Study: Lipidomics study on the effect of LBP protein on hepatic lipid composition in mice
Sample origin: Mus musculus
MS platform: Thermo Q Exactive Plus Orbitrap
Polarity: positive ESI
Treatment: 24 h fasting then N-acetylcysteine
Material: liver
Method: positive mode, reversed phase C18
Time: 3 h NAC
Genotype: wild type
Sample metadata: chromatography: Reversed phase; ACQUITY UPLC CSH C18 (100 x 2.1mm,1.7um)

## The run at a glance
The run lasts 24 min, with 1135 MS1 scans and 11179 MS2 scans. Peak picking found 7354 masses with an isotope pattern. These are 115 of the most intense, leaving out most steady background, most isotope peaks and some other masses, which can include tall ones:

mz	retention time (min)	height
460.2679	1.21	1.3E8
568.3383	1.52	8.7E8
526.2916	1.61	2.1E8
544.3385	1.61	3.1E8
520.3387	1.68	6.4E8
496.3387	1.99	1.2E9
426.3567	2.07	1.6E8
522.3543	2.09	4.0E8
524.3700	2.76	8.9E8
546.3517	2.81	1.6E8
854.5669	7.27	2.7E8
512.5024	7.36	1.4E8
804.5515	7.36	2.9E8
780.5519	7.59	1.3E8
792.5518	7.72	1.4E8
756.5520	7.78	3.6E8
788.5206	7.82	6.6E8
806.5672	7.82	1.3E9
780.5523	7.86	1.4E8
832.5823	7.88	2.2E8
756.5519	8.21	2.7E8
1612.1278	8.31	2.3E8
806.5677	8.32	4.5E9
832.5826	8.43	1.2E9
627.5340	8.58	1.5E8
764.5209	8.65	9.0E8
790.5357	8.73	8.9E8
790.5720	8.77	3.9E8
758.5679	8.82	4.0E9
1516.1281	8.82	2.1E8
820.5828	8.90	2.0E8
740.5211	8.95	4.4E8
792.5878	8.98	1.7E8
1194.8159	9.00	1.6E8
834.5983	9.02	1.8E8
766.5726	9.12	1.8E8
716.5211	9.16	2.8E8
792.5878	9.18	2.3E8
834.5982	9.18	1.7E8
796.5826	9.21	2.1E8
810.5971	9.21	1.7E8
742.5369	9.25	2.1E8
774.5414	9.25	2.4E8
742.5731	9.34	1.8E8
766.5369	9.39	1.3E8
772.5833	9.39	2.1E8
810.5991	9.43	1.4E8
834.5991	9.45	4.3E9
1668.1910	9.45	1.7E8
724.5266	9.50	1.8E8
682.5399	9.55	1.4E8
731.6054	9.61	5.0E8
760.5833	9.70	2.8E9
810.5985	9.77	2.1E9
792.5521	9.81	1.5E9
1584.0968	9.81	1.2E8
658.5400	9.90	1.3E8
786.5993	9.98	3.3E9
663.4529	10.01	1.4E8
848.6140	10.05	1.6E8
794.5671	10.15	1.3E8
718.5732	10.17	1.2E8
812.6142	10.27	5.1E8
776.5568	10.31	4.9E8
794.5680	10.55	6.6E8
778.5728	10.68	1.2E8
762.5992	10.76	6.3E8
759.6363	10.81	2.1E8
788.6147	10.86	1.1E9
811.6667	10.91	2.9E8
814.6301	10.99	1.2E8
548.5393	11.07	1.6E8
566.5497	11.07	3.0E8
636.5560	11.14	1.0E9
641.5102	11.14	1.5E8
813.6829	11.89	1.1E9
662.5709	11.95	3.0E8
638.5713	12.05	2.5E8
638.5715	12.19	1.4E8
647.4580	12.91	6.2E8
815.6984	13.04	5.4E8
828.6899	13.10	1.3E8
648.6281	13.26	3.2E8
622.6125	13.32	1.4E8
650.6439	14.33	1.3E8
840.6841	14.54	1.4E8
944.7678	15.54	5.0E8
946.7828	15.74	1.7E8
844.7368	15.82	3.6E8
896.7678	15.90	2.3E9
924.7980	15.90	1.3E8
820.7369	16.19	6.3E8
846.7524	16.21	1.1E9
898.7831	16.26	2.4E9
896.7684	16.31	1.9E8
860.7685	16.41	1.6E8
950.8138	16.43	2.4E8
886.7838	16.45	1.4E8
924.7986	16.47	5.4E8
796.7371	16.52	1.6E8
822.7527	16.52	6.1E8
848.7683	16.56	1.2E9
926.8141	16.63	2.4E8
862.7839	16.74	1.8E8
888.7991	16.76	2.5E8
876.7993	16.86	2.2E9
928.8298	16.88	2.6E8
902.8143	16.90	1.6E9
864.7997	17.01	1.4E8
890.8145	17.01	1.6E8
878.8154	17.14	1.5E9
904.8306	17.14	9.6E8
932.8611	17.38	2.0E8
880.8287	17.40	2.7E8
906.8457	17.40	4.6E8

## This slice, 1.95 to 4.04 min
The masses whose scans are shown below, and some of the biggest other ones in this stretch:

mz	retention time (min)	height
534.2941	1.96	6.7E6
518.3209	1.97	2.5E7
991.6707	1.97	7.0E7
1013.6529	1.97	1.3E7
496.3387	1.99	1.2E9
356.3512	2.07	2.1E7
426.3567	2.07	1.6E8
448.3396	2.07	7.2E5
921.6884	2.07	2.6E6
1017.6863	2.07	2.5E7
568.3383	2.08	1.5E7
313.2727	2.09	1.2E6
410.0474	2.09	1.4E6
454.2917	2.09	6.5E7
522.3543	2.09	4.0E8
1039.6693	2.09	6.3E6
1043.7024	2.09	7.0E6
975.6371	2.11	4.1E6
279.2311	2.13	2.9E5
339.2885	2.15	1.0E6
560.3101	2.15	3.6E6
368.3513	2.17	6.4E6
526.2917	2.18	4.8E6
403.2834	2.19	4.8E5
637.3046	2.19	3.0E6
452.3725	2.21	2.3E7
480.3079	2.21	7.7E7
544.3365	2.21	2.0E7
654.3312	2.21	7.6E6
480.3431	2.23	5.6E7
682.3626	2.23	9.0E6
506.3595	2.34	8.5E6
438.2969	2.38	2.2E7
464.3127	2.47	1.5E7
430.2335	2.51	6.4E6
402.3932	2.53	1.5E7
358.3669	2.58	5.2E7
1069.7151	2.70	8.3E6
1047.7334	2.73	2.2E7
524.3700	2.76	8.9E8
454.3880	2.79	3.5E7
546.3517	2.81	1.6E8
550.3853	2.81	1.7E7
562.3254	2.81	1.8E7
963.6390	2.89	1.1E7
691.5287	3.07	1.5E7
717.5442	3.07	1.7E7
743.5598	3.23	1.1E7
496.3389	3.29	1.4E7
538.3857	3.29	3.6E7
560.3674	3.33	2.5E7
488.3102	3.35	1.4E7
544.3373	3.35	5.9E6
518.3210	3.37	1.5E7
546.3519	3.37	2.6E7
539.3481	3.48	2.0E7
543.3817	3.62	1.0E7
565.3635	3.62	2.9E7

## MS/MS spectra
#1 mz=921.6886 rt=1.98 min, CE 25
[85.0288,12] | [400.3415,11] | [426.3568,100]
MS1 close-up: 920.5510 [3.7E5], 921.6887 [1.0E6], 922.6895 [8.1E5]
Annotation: A weak lead: CAR 20:3, C27H47NO4, [2M+Na]+. This ion alone may not settle the call. (p = 0.55).
Assigned peaks:
  m/z 400.3415 C23H46NO4+
  m/z 85.0288 C4H5O2+

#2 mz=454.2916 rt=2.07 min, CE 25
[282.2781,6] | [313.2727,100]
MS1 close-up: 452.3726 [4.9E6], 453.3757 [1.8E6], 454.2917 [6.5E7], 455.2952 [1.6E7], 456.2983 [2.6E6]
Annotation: LPE 16:0, C21H44NO7P, [M+H]+; lysophosphatidylethanolamine by its class-specific fragments.

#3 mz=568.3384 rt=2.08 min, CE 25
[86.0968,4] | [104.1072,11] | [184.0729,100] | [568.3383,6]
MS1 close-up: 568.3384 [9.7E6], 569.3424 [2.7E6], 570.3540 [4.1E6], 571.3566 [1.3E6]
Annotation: LPC 22:6, C30H50NO7P, [M+H]+; lysophosphatidylcholine by its class-specific fragments.
Assigned peaks:
  m/z 568.3383 C30H51NO7P+ (precursor)
  m/z 184.0729 C5H15NO4P+
  m/z 104.1072 C5H14NO+
  m/z 86.0968 C5H12N+

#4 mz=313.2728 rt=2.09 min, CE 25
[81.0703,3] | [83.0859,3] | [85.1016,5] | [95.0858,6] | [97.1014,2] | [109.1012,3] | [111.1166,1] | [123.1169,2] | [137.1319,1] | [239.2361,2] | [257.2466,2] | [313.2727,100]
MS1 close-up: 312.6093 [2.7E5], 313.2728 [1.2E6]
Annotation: The ion is C19H37O3+. (p = 1.00). Class: Glycerolipids. Possibly formed in the source.
Assigned peaks:
  m/z 313.2727 C19H37O3+ (precursor)
  m/z 137.1319 C10H17+
  m/z 123.1169 C9H15+
  m/z 111.1166 C8H15+
  m/z 109.1012 C8H13+
  m/z 97.1014 C7H13+
  m/z 95.0858 C7H11+
  m/z 85.1016 C6H13+
  m/z 83.0859 C6H11+
  m/z 81.0703 C6H9+

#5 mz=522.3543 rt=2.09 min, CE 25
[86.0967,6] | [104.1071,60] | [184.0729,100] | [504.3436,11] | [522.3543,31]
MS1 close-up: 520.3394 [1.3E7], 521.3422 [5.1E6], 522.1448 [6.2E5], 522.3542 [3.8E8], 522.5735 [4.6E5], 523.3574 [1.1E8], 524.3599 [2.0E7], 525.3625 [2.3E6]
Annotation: Level 3: LPC 18:1 | C26H52NO7P | [M+H]+.
Assigned peaks:
  m/z 522.3543 C26H53NO7P+ (precursor)
  m/z 504.3436 C26H51NO6P+ (H2O lost)
  m/z 184.0729 C5H15NO4P+
  m/z 104.1071 C5H14NO+
  m/z 86.0967 C5H12N+

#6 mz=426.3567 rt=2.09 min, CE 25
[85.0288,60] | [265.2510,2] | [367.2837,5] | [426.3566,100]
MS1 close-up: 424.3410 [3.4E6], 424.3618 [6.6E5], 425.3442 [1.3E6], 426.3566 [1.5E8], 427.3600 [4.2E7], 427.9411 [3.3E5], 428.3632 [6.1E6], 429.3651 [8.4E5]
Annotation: The ion is C25H48NO4+. (p = 1.00). Class: Fatty Acyls.
Assigned peaks:
  m/z 426.3566 C25H48NO4+ (precursor)
  m/z 367.2837 C22H39O4+ (C3H9N lost)
  m/z 85.0288 C4H5O2+

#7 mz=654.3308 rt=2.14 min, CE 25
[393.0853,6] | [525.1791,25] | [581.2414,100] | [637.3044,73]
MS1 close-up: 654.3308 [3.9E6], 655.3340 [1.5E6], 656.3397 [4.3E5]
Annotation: Tentatively CC(C)(C)c1ccc(OP2(=O)OCC3(CO2)COP(=O)(Oc2ccc(C(C)(C)C)cc2C(C)(C)C)OC3)c(C(C)(C)C)c1 (C33H50O8P2, [M+NH4]+). (p = 0.63).
Chance of each structure for C33H50O8P2 [M+NH4]+:
  0.63 CC(C)(C)c1ccc(OP2(=O)OCC3(CO2)COP(=O)(Oc2ccc(C(C)(C)C)cc2C(C)(C)C)OC3)c(C(C)(C)C)c1
  0.37 something else
Assigned peaks:
  m/z 637.3044 C33H51O8P2+ (NH3 lost)
  m/z 581.2414 C29H43O8P2+ (C4H11N lost)
  m/z 525.1791 C25H35O8P2+
  m/z 393.0853 C15H23O8P2+

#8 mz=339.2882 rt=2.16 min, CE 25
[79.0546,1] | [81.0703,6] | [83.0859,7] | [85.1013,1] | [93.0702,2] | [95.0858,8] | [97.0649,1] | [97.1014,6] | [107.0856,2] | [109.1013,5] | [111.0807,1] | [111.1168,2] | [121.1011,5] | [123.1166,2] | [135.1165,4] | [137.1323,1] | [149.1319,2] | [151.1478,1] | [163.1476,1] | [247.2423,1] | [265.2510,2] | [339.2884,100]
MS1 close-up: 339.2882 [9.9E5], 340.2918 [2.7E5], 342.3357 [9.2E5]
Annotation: The ion is C21H39O3+. (p = 1.00). Class: Glycerolipids. Possibly formed in the source.
Assigned peaks:
  m/z 339.2884 C21H39O3+ (precursor)
  m/z 247.2423 C18H31+ (C3H8O3 lost)
  m/z 163.1476 C12H19+
  m/z 151.1478 C11H19+
  m/z 149.1319 C11H17+
  m/z 137.1323 C10H17+
  m/z 135.1165 C10H15+
  m/z 123.1166 C9H15+
  m/z 121.1011 C9H13+
  m/z 111.1168 C8H15+
  m/z 111.0807 C7H11O+
  m/z 109.1013 C8H13+
  m/z 107.0856 C8H11+
  m/z 97.1014 C7H13+
  m/z 97.0649 C6H9O+
  m/z 95.0858 C7H11+
  m/z 93.0702 C7H9+
  m/z 85.1013 C6H13+
  m/z 83.0859 C6H11+
  m/z 81.0703 C6H9+
  m/z 79.0546 C6H7+

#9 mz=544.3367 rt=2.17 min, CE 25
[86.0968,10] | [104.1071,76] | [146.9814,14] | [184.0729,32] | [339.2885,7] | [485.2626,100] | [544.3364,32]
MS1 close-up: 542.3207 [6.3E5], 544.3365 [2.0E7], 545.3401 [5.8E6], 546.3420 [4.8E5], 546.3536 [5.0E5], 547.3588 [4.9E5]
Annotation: Lipid LPC 18:1 (C26H52NO7P, [M+Na]+), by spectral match. Belongs to lysophosphatidylcholine.
Assigned peaks:
  m/z 544.3364 C26H52NNaO7P+ (precursor)
  m/z 485.2626 C23H43NaO7P+ (C3H9N lost)
  m/z 146.9814 C2H5NaO4P+
  m/z 104.1071 C5H14NO+
  m/z 86.0968 C5H12N+

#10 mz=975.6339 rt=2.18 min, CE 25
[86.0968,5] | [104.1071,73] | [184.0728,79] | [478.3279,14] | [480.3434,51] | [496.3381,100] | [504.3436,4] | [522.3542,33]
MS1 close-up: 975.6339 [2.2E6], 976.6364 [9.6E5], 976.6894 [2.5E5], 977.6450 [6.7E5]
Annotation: Small ions: 104.1071 C5H14NO+, 86.0968 C5H12N+. Commonly read as 104.1071 (choline), though other structures fit.

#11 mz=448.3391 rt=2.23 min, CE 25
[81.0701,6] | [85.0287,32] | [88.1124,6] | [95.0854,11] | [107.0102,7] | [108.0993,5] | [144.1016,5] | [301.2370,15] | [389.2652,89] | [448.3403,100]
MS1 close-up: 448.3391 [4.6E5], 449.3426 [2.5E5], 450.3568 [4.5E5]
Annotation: A weak lead: CAR 18:1, C25H47NO4, [M+Na]+. (p = 0.69).
Assigned peaks:
  m/z 448.3403 C25H47NNaO4+ (precursor)
  m/z 389.2652 C22H38NaO4+ (C3H9N lost)
  m/z 301.2370 C17H33O4+
  m/z 144.1016 C7H14NO2+
  m/z 107.0102 C4H4NaO2+
  m/z 95.0854 C7H11+
  m/z 88.1124 C5H14N+
  m/z 85.0287 C4H5O2+
  m/z 81.0701 C6H9+

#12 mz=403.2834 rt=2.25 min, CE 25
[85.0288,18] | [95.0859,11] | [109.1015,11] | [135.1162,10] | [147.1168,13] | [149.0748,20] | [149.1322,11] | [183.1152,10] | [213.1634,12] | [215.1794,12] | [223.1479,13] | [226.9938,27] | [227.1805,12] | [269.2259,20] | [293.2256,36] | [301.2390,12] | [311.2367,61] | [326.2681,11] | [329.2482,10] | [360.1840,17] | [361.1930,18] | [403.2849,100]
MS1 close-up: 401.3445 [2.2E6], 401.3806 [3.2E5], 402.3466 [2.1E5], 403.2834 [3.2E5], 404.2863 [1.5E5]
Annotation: Ion formula probably C25H39O4+. (p = 0.83).
Chance of each structure for C25H38O4 [M+H]+:
  0.10 CCC(=O)OC1CCC2C3CCC45CC6(O)CC(CC(C6)C4(C)C3CCC12C)O5
  0.90 something else
Assigned peaks:
  m/z 403.2849 C25H39O4+ (precursor)
  m/z 329.2482 C22H33O2+ (C3H6O2 lost)
  m/z 311.2367 C22H31O+ (C3H8O3 lost)
  m/z 301.2390 C17H33O4+
  m/z 293.2256 C22H29+
  m/z 269.2259 C20H29+
  m/z 227.1805 C17H23+
  m/z 215.1794 C16H23+
  m/z 213.1634 C16H21+
  m/z 149.1322 C11H17+
  m/z 147.1168 C11H15+
  m/z 135.1162 C10H15+
  m/z 109.1015 C8H13+
  m/z 95.0859 C7H11+
  m/z 85.0288 C4H5O2+

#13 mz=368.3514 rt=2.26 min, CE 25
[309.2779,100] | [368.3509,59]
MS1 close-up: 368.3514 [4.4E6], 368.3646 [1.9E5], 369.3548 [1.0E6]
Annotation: The ion is C23H46NO2+.

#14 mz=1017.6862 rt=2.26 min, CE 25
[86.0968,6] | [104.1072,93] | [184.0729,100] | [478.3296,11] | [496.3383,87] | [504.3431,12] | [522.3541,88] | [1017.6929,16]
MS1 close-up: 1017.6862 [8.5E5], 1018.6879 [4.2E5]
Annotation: Small ions: 104.1072 C5H14NO+, 86.0968 C5H12N+. Commonly read as 104.1072 (choline), though other structures fit.

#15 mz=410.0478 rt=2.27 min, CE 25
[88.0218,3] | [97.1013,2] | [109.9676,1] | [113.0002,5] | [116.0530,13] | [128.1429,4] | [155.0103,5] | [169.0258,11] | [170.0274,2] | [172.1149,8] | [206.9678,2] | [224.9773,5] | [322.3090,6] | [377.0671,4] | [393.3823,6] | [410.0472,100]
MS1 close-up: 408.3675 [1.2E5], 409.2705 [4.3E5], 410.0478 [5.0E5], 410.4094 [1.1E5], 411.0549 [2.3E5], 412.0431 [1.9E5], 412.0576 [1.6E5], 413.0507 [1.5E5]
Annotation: Small ions: 128.1429 C8H18N+, 97.1013 C7H13+.

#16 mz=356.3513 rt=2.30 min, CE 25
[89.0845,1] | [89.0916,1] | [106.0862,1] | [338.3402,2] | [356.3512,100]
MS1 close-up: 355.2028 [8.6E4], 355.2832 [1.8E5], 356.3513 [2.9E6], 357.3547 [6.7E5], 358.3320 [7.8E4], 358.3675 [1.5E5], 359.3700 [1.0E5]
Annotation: The ion is C22H46NO2+. This scan alone may not settle the call.

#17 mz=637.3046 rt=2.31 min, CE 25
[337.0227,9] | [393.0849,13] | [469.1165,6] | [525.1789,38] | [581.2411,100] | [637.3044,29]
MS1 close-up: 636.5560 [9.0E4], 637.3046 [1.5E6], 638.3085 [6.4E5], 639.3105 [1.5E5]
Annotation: Appears at about the same time as scan 7, and the two masses fit one molecule, C33H50O8P2, as [M+NH4]+ there and [M+H]+ here. The ion is then C33H51O8P2+.
Assigned peaks:
  m/z 637.3044 C33H51O8P2+ (precursor)
  m/z 581.2411 C29H43O8P2+ (C4H8 lost)
  m/z 525.1789 C25H35O8P2+
  m/z 469.1165 C21H27O8P2+

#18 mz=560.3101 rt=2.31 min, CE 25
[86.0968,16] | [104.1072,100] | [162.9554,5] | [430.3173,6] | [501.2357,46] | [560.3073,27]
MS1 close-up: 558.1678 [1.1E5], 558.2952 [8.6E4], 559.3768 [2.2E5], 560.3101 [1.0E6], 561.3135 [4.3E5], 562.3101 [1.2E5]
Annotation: Comes out with scan 9, and the two masses fit one molecule, C26H52NO7P, as [M+Na]+ there and [M+K]+ here. A weak lead: LPC 18:1, C26H52NO7P, [M+K]+. This ion alone may not settle the call. (p = 0.51).
Assigned peaks:
  m/z 560.3073 C26H52KNO7P+ (precursor)
  m/z 162.9554 C2H5KO4P+
  m/z 104.1072 C5H14NO+
  m/z 86.0968 C5H12N+

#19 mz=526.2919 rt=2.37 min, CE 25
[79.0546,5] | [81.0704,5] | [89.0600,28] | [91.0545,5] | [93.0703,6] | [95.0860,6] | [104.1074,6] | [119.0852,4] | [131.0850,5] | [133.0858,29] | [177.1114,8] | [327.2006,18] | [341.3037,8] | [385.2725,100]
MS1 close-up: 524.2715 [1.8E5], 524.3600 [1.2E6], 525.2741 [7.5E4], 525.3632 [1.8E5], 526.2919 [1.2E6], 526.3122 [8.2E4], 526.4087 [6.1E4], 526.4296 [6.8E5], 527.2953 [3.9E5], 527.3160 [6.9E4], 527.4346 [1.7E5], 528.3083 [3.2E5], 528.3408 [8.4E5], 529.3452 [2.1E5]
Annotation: Fragments are those of a lysophosphatidylethanolamine. Mass fits LPE 22:6, C27H44NO7P, as [M+H]+.
Assigned peaks:
  m/z 131.0850 C10H11+
  m/z 119.0852 C9H11+
  m/z 95.0860 C7H11+
  m/z 93.0703 C7H9+
  m/z 91.0545 C7H7+
  m/z 81.0704 C6H9+
  m/z 79.0546 C6H7+

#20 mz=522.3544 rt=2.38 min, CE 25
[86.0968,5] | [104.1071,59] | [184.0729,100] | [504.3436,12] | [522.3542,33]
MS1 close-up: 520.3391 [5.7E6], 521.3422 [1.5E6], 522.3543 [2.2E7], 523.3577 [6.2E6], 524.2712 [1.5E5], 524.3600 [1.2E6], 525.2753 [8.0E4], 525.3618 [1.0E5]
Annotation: LPC 18:1, C26H52NO7P, [M+H]+; lysophosphatidylcholine by its class-specific fragments.
Assigned peaks:
  m/z 522.3542 C26H53NO7P+ (precursor)
  m/z 504.3436 C26H51NO6P+ (H2O lost)
  m/z 184.0729 C5H15NO4P+
  m/z 104.1071 C5H14NO+
  m/z 86.0968 C5H12N+

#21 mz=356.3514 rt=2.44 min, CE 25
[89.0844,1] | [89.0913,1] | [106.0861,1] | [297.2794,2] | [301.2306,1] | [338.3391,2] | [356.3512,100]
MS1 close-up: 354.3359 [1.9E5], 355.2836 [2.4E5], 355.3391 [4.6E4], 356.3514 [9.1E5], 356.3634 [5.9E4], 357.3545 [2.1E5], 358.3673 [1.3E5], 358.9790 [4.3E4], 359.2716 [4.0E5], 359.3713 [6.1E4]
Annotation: Ion formula probably C22H46NO2+. (p = 0.66).
Chance of each structure for C22H45NO2 [M+H]+:
  0.48 n-oleyldiethanolamine, CCCCCCCCC=CCCCCCCCCN(CCO)CCO
  0.52 something else
Assigned peaks:
  m/z 356.3512 C22H46NO2+ (precursor)
  m/z 297.2794 C19H37O2+ (C3H9N lost)
  m/z 106.0861 C4H12NO2+

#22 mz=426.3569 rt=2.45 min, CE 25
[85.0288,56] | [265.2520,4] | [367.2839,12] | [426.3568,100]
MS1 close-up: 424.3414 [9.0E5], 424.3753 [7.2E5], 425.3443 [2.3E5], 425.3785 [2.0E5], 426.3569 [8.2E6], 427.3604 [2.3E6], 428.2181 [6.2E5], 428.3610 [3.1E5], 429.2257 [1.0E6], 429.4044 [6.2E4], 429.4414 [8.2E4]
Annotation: This mass peaks at the same time as that of scan 11, and together they fit one molecule, C25H47NO4, as [M+Na]+ there and [M+H]+ here. So this ion is probably C25H48NO4+.
Assigned peaks:
  m/z 426.3568 C25H48NO4+ (precursor)
  m/z 367.2839 C22H39O4+ (C3H9N lost)
  m/z 265.2520 C18H33O+
  m/z 85.0288 C4H5O2+

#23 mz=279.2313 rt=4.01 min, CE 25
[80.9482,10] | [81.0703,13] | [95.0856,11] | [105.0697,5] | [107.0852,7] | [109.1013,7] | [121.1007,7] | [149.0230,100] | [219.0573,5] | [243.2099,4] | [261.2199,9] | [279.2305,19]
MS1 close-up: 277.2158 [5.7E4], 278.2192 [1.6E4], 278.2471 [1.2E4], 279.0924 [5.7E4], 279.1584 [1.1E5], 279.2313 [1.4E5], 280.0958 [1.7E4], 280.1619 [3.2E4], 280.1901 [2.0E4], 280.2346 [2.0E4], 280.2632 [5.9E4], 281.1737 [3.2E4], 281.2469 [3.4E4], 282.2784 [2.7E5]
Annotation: The ion is C18H31O2+. The spectrum may be mixed.

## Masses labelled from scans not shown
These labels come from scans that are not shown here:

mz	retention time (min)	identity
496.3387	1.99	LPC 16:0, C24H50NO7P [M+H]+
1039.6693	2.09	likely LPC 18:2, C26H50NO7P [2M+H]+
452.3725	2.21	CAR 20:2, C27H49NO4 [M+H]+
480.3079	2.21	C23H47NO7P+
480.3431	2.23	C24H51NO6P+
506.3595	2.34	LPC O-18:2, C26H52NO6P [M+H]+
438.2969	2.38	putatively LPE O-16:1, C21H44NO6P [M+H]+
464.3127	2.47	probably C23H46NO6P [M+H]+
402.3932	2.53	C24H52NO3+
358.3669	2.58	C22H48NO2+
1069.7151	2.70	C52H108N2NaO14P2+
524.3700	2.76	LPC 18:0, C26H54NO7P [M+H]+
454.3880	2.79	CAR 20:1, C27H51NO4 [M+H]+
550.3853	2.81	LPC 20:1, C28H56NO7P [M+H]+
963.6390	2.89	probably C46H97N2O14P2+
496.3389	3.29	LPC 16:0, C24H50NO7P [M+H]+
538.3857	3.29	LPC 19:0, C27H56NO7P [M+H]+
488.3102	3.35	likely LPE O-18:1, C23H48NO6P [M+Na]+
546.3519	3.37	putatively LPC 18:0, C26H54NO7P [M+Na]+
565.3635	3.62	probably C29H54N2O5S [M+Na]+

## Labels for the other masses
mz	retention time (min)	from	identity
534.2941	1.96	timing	probably [M+K]+ of the molecule that gives 496.3387 (LPC 16:0)
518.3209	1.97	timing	probably [M+Na]+ of the molecule that gives 496.3387 (LPC 16:0)
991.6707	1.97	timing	probably [2M+H]+ of the molecule that gives 496.3387 (LPC 16:0)
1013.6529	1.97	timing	probably [2M+Na]+ of the molecule that gives 496.3387 (LPC 16:0)
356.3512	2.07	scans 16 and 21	probably C22H46NO2+
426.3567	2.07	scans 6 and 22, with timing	probably [M+H]+ of the molecule that gives 448.3396 (tentatively CAR 18:1)
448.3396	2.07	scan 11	tentatively CAR 18:1, C25H47NO4 [M+Na]+
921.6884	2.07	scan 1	tentatively CAR 20:3, C27H47NO4 [2M+Na]+
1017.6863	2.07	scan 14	unknown
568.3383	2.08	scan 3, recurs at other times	LPC 22:6, C30H50NO7P [M+H]+ (perhaps background, or a peak's tail)
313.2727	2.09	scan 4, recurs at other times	C19H37O3+ (perhaps background, or a peak's tail)
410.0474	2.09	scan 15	unknown
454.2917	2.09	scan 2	LPE 16:0, C21H44NO7P [M+H]+
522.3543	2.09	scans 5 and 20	LPC 18:1, C26H52NO7P [M+H]+
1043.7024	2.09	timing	probably [2M+H]+ of the molecule that gives 522.3543 (LPC 18:1)
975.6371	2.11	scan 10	unknown
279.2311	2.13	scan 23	probably C18H31O2+ (the spectrum may be mixed)
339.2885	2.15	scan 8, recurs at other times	C21H39O3+ (perhaps background, or a peak's tail)
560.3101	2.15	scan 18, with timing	probably [M+K]+ of the molecule that gives 544.3365 (putatively LPC 18:1)
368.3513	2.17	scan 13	probably C23H46NO2+
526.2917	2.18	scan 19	LPE 22:6, C27H44NO7P [M+H]+
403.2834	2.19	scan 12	tentatively C25H39O4+
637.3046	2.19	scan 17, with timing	probably [M+H]+ of the molecule that gives 654.3312 (C33H50O8P2), usually a lab contaminant
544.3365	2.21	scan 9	putatively LPC 18:1, C26H52NO7P [M+Na]+
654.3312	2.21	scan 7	tentatively CC(C)(C)c1ccc(OP2(=O)OCC3(CO2)COP(=O)(Oc2ccc(C(C)(C)C)cc2C(C)(C)C)OC3)c(C(C)(C)C)c1, C33H50O8P2 [M+NH4]+, usually a lab contaminant
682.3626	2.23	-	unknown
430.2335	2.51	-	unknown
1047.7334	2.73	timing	probably [2M+H]+ of the molecule that gives 524.3700 (LPC 18:0)
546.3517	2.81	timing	probably [M+Na]+ of the molecule that gives 524.3700 (LPC 18:0)
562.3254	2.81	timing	probably [M+K]+ of the molecule that gives 524.3700 (LPC 18:0)
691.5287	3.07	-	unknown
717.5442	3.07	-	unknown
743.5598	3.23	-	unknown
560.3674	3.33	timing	probably [M+Na]+ of the molecule that gives 538.3857 (LPC 19:0)
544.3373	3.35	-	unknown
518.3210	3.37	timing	probably [M+Na]+ of the molecule that gives 496.3389 (LPC 16:0)
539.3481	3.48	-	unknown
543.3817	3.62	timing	probably [M+H]+ of the molecule that gives 565.3635 (C29H54N2O5S)

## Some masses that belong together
- At 1.99 min, 5 masses probably come from one molecule, LPC 16:0 (C24H50NO7P): 496.3387 [M+H]+, 518.3209 [M+Na]+, 534.2941 [M+K]+, 991.6707 [2M+H]+ and 1013.6529 [2M+Na]+.
- At 2.07 min, 2 masses probably come from one molecule, tentatively CAR 18:1 (C25H47NO4): 448.3396 [M+Na]+ and 426.3567 [M+H]+.
- At 2.09 min, 2 masses probably come from one molecule, LPC 18:1 (C26H52NO7P): 522.3543 [M+H]+ and 1043.7024 [2M+H]+.
- At 2.21 min, 2 masses probably come from one molecule, putatively LPC 18:1 (C26H52NO7P): 544.3365 [M+Na]+ and 560.3101 [M+K]+.
- At 2.21 min, 2 masses probably come from one molecule, tentatively CC(C)(C)c1ccc(OP2(=O)OCC3(CO2)COP(=O)(Oc2ccc(C(C)(C)C)cc2C(C)(C)C)OC3)c(C(C)(C)C)c1 (C33H50O8P2), usually a lab contaminant: 654.3312 [M+NH4]+ and 637.3046 [M+H]+.
- At 2.76 min, 4 masses probably come from one molecule, LPC 18:0 (C26H54NO7P): 524.3700 [M+H]+, 546.3517 [M+Na]+, 562.3254 [M+K]+ and 1047.7334 [2M+H]+.
- At 3.29 min, 2 masses probably come from one molecule, LPC 19:0 (C27H56NO7P): 538.3857 [M+H]+ and 560.3674 [M+Na]+.
- At 3.29 min, 2 masses probably come from one molecule, LPC 16:0 (C24H50NO7P): 496.3389 [M+H]+ and 518.3210 [M+Na]+.
- At 3.62 min, 2 masses probably come from one molecule, C29H54N2O5S: 565.3635 [M+Na]+ and 543.3817 [M+H]+.